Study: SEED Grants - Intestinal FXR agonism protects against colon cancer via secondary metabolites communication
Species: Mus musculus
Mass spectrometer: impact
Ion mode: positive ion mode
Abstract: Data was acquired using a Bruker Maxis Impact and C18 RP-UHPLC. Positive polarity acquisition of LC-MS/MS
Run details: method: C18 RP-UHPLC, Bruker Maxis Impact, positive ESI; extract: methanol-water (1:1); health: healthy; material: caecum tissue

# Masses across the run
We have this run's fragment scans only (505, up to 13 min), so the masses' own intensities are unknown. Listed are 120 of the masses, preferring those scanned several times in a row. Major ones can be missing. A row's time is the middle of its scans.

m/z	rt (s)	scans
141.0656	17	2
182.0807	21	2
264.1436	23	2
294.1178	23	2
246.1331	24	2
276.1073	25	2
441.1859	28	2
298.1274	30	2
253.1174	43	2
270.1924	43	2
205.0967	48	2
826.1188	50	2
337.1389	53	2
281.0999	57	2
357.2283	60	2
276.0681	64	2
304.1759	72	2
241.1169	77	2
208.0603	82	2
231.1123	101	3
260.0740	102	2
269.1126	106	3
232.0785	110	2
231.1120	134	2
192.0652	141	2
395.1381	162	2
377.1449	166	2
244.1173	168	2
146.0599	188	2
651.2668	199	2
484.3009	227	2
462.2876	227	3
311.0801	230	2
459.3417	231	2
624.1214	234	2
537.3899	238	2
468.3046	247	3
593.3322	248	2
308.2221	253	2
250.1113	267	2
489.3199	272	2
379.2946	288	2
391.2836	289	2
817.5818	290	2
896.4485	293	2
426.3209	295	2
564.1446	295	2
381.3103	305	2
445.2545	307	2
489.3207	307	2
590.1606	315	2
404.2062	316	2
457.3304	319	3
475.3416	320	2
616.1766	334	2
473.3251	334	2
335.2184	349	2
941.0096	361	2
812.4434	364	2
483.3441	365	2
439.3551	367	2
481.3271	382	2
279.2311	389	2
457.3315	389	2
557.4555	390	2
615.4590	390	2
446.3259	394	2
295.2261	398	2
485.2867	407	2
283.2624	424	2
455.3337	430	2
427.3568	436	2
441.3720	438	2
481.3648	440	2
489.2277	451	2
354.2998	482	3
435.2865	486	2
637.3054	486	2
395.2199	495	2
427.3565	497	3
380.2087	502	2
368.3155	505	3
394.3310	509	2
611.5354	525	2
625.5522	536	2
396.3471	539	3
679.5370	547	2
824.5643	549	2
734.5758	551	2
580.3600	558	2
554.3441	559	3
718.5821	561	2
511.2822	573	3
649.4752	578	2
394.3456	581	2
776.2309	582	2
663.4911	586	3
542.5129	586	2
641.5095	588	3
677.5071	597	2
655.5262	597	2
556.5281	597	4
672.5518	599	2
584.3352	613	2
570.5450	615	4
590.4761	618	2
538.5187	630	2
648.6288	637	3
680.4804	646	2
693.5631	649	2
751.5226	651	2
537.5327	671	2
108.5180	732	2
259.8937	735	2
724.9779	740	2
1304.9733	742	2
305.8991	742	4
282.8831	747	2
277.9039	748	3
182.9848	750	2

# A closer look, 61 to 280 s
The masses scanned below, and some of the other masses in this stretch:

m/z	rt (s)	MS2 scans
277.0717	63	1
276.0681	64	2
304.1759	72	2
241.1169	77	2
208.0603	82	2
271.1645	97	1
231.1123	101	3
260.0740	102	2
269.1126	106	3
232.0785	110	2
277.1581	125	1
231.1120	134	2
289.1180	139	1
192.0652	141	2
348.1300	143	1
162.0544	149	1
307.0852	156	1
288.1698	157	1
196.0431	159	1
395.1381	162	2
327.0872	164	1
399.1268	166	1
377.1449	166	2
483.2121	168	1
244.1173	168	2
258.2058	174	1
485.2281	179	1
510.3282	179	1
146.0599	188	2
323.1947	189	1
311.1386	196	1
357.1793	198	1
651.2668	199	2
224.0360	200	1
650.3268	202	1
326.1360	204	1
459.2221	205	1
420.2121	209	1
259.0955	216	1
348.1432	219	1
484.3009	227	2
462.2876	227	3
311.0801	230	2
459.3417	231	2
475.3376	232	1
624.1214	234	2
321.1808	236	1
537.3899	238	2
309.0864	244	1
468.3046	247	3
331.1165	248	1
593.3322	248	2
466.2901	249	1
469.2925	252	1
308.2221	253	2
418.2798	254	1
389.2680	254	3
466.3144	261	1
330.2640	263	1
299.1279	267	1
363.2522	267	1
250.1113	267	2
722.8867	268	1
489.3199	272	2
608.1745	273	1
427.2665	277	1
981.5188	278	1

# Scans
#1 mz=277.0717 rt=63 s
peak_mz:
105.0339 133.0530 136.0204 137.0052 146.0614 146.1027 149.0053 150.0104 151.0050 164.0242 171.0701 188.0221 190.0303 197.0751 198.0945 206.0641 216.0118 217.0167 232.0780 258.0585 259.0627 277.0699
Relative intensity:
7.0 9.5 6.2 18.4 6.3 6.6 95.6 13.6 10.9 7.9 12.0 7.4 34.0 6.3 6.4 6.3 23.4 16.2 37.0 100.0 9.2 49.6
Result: Ion formula probably C14H14NO3S+. What was isolated is the M+1 isotope of that ion.

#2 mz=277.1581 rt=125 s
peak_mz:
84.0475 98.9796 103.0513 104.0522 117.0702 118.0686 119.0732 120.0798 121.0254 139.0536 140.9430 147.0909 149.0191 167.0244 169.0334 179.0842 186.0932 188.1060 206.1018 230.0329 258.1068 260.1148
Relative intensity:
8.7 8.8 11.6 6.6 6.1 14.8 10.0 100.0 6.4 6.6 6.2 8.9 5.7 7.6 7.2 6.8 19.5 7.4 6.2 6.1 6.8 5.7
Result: Fragments with one fitting formula: 117.0702 C9H9+.

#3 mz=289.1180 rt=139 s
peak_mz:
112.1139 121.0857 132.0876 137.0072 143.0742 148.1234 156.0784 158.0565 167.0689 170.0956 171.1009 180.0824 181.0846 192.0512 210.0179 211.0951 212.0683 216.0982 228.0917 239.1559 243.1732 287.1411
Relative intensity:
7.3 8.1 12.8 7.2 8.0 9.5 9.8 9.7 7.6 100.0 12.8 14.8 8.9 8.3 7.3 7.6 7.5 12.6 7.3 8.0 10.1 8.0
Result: Likely formula C15H16N2O4 ([M+H]+, ion C15H17N2O4+).

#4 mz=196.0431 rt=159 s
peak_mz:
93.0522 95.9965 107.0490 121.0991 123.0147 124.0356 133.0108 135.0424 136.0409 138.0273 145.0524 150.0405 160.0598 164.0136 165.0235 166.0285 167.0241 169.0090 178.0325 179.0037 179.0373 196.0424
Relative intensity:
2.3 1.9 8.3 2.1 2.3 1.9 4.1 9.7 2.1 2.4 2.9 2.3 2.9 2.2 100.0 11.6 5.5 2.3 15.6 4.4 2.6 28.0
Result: Mass differences fit H2O to 178.0325. Fragments with one fitting formula: 107.0490 C7H7O+.

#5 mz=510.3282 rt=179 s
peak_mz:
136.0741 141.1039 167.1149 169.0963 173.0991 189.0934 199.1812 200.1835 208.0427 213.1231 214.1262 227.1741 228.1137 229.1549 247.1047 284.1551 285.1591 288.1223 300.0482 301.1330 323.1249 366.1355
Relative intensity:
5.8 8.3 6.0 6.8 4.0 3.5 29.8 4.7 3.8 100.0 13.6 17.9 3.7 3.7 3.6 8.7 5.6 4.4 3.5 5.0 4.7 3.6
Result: Ion formula probably C25H44N5O6+.
Possible structures for C25H43N5O6 [M+H]+ (probability):
- CC(C)CC(N)C(=O)NC(CC(C)C)C(=O)NC(C)C(=O)N1CCCC1C(=O)N1CCCC1C(=O)O (in silico) (0.12)
- something else (0.88)

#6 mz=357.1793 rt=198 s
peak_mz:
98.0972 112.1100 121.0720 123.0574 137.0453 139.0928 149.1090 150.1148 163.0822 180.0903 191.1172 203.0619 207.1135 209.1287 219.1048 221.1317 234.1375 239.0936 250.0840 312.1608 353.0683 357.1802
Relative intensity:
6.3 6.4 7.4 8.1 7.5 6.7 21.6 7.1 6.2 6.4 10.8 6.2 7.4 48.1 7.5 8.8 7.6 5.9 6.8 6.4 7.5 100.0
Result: Fragments with one fitting formula: 137.0453 C5H5N4O+.

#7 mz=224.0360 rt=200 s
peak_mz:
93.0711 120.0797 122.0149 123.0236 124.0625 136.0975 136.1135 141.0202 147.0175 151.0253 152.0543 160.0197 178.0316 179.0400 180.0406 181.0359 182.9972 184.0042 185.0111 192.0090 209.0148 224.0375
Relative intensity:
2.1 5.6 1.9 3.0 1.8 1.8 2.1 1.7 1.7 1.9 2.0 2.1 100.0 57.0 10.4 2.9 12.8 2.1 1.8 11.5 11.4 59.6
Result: Mass differences fit CH4O to 192.0090, CH2O2 to 178.0316.

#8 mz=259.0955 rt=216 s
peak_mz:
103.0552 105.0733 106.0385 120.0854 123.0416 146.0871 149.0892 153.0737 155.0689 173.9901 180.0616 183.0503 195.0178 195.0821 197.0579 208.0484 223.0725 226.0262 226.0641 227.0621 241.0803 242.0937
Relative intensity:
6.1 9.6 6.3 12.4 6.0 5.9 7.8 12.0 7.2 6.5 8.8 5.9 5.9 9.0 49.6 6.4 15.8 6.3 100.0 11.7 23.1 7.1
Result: Ion formula probably C15H15O4+.

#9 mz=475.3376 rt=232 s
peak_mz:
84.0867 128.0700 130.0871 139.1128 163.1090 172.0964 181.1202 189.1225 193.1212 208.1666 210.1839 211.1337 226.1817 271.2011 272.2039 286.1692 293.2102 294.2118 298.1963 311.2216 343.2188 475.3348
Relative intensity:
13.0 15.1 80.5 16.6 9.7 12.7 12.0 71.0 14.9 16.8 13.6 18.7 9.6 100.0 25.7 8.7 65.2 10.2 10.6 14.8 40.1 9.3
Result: Fragments with one fitting formula: 172.0964 C8H14NO3+.

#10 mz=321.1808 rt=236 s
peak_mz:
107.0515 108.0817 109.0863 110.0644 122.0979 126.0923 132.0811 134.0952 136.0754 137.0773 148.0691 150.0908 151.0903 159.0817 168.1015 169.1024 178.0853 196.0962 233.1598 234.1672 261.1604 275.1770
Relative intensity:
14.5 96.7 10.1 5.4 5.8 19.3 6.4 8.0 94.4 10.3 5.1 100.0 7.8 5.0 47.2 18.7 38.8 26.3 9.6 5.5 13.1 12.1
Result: Mass differences fit C2H4O2 to 261.1604. Likely formula C17H24N2O4 ([M+H]+, ion C17H25N2O4+). This scan alone may not settle the call.

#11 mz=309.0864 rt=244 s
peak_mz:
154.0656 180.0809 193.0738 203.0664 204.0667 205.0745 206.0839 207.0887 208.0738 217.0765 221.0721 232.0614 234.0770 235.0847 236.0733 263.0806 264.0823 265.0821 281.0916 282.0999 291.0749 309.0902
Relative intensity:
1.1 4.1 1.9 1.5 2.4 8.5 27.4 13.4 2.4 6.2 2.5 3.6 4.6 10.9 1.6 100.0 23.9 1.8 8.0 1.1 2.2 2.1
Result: Mass differences fit CH2O2 to 263.0806. Likely Flazin, O=C(O)c1cc2c([nH]c3ccccc32)c(-c2ccc(CO)o2)n1 (C17H12N2O4, [M+H]+). Class: Harmala alkaloids.
Possible structures for C17H12N2O4 [M+H]+ (probability):
- Flazin, O=C(O)c1cc2c([nH]c3ccccc32)c(-c2ccc(CO)o2)n1 (0.81)
- something else (0.19)

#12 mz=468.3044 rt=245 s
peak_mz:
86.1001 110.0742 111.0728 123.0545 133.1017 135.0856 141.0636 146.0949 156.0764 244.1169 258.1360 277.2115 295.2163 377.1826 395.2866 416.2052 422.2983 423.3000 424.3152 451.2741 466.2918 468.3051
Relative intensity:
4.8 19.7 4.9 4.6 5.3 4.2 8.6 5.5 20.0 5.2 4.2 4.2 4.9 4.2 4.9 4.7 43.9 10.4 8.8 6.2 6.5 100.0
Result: Mass differences fit CO2 to 424.3152, CH2O2 to 422.2983. Ion formula probably C24H42N3O6+. This scan alone may not settle the call.

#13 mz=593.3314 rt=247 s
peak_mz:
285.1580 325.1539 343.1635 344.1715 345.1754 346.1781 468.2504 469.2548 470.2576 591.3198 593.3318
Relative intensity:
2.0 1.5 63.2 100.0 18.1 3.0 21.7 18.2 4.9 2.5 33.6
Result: Likely formula C33H44N4O6 ([M+H]+, ion C33H45N4O6+). Class: Tetrapyrroles and derivatives.
Possible structures for C33H44N4O6 [M+H]+ (probability):
- CCC1=C(C)C(Cc2[nH]c(C=C3N=C(CC4NC(=O)C(C)C4CC)C(C)=C3CCC(=O)O)c(CCC(=O)O)c2C)NC1=O (in silico) (0.16)
- something else (0.84)

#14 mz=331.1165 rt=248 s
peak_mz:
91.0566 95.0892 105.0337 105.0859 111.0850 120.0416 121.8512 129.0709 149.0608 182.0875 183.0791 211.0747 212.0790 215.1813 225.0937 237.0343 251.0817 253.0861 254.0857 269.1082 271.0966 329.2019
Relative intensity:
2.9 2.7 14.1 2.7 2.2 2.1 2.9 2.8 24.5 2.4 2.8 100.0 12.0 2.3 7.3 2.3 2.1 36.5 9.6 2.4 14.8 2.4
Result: Mass differences fit C2H4O2 to 271.0966. Ion formula probably C18H19O6+. This ion alone may not settle the call.

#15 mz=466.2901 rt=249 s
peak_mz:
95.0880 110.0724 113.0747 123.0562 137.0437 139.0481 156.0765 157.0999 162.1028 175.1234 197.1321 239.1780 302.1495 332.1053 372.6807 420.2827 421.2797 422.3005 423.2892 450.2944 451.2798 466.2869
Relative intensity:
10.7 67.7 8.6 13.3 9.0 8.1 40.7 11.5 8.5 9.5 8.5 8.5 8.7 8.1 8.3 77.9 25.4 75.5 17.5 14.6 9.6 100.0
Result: Mass differences fit CO2 to 422.3005. Fragments with one fitting formula: 156.0765 C6H10N3O2+.

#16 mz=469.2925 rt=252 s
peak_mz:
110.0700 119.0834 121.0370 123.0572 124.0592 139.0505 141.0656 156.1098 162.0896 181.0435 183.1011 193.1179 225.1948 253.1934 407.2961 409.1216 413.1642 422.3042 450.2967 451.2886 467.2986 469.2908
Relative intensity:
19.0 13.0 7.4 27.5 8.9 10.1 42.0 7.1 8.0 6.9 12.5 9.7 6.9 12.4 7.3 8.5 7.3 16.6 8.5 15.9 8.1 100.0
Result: Fragments with one fitting formula: 141.0656 C6H9N2O2+, 139.0505 C6H7N2O2+.

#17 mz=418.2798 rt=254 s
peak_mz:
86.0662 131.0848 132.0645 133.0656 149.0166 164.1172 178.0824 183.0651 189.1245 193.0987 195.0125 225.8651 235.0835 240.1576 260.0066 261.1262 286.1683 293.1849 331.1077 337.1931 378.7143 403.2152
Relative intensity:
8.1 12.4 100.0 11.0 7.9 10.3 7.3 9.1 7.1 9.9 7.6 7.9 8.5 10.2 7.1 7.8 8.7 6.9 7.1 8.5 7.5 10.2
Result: Ion formula probably C21H40NO7+. This scan alone may not settle the call.

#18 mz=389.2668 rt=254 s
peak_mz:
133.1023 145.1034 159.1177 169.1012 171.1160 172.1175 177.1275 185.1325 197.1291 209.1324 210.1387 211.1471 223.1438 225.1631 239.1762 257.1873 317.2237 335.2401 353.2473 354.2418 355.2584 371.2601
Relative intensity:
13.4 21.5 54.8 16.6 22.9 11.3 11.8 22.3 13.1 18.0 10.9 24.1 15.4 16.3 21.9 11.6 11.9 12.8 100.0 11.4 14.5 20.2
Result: Ion formula C24H37O4+; adduct and structure open.

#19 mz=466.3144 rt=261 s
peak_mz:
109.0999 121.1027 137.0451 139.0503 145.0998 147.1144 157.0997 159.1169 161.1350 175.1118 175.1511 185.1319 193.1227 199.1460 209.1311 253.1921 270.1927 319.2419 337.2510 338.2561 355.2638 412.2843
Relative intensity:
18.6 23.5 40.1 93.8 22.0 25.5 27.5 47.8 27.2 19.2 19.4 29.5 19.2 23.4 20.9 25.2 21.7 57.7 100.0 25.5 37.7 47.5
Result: Mass differences fit 3 H2O to 412.2843. Ion formula C26H44NO6+; adduct and structure open.

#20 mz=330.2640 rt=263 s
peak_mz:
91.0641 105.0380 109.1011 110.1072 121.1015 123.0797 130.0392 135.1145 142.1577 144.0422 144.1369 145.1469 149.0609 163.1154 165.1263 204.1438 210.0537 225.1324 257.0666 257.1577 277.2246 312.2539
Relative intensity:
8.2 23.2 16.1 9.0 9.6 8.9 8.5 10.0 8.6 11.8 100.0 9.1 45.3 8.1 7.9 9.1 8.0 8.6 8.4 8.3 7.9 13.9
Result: Mass differences fit H2O to 312.2539. Ion formula probably C18H36NO4+.

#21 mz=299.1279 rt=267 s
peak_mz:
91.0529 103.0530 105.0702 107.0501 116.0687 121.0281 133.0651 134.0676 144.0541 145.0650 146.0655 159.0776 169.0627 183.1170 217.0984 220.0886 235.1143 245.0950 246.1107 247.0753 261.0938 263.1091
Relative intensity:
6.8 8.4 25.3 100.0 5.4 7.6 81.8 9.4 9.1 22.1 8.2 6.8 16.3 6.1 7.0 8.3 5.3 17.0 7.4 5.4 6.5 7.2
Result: Ion formula C18H19O4+; adduct and structure open. This scan alone may not settle the call.
Possible structures for C18H18O4 [M+H]+ (probability):
- Enterolactone, O=C1OCC(Cc2cccc(O)c2)C1Cc1cccc(O)c1 (0.25)
- 3,4-bis[(4-hydroxyphenyl)methyl]oxolan-2-one, O=C1OCC(Cc2ccc(O)cc2)C1Cc1ccc(O)cc1 (0.06)
- something else (0.69)

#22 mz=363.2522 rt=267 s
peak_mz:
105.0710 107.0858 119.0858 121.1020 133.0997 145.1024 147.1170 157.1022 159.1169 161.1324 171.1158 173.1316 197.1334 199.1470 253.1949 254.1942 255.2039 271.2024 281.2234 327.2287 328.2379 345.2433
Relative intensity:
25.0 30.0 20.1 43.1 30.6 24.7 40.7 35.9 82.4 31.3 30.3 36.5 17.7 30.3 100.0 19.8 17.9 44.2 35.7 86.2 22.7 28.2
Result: Likely formula C22H34O4 ([M+H]+, ion C22H35O4+).

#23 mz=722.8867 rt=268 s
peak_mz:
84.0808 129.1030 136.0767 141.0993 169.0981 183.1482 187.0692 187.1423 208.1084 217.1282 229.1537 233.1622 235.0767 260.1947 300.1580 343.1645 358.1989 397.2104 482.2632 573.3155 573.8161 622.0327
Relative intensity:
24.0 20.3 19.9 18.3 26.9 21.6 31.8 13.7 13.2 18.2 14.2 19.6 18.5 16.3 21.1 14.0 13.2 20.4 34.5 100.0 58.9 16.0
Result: Fragments with one fitting formula: 84.0808 C5H10N+.

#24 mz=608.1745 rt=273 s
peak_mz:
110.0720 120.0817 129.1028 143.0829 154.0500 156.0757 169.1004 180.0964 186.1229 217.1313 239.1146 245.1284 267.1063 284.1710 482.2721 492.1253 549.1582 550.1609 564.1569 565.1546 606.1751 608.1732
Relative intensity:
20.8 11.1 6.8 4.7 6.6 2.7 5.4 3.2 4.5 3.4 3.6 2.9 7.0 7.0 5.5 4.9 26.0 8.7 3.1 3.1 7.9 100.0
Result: Fragments with one fitting formula: 169.1004 C13H13+, 154.0500 C7H8NO3+.

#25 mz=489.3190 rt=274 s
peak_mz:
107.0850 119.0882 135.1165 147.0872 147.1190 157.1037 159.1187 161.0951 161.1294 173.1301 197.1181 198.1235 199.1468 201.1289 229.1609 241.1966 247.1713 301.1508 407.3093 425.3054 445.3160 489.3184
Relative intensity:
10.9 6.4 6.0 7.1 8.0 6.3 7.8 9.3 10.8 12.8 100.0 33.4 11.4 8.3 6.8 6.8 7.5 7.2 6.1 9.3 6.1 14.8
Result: Ion formula C29H45O6+; adduct and structure open. This scan alone may not settle the call.

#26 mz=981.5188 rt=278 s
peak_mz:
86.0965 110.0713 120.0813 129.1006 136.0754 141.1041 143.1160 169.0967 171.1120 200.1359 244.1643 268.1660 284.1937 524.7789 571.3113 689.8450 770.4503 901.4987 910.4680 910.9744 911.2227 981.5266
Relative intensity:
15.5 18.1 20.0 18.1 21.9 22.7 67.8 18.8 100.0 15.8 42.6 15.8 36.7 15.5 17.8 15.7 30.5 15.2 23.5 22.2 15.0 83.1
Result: Fragments with one fitting formula: 169.0967 C8H13N2O2+, 136.0754 C8H10NO+, 110.0713 C5H8N3+, 86.0965 C5H12N+.

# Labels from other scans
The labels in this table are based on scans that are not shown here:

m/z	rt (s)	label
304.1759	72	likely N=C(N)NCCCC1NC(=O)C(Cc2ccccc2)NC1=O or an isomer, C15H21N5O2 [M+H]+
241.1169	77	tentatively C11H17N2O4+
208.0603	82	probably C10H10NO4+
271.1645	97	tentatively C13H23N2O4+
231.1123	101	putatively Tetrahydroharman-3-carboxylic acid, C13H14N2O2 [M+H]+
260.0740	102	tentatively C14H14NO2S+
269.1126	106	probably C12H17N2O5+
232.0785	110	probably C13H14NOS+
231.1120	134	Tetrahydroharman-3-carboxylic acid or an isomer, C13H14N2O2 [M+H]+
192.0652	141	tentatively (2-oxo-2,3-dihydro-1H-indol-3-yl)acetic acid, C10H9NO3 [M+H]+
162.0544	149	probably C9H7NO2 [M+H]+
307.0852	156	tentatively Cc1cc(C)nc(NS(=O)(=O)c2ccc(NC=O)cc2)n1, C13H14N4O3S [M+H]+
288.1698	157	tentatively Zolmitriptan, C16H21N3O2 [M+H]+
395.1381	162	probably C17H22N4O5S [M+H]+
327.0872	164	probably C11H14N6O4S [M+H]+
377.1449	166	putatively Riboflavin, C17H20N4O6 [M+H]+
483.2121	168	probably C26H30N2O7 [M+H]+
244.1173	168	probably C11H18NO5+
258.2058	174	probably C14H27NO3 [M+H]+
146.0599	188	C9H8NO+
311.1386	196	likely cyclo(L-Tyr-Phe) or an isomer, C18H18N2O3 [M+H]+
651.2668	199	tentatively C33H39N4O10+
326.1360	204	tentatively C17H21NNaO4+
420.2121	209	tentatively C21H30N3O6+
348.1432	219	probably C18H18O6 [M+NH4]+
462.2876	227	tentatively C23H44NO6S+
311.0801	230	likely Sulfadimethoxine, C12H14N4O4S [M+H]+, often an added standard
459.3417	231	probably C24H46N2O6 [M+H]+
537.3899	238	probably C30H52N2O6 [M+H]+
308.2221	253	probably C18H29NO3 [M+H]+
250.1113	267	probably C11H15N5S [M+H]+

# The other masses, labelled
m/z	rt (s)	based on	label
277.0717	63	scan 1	perhaps an isotope peak of C14H14NO3S+
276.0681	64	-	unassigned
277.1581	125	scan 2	unassigned
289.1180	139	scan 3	probably C15H16N2O4 [M+H]+
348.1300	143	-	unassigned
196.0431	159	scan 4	unassigned
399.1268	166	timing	probably [M+Na]+ of the molecule that gives 377.1449 (putatively Riboflavin)
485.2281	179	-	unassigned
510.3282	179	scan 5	tentatively C25H44N5O6+
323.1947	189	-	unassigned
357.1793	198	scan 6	unassigned
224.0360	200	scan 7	unassigned
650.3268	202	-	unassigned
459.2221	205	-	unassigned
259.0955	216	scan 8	tentatively C15H15O4+
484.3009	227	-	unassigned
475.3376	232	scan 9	unassigned
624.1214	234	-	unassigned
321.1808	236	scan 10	probably C17H24N2O4 [M+H]+
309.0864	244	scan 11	likely Flazin, C17H12N2O4 [M+H]+
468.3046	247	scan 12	tentatively C24H42N3O6+
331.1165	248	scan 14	tentatively C18H19O6+
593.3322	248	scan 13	probably C33H44N4O6 [M+H]+
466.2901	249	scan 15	unassigned
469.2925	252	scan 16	unassigned
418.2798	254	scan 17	tentatively C21H40NO7+
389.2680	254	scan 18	probably C24H37O4+
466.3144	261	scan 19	probably C26H44NO6+
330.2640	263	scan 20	tentatively C18H36NO4+
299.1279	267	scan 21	probably C18H19O4+
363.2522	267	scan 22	probably C22H34O4 [M+H]+
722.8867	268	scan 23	unassigned
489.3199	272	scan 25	probably C29H45O6+
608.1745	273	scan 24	unassigned
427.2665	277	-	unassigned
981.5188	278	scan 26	unassigned

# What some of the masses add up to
- At 166 s, 2 masses probably come from one molecule, putatively Riboflavin (C17H20N4O6): 377.1449 [M+H]+ and 399.1268 [M+Na]+.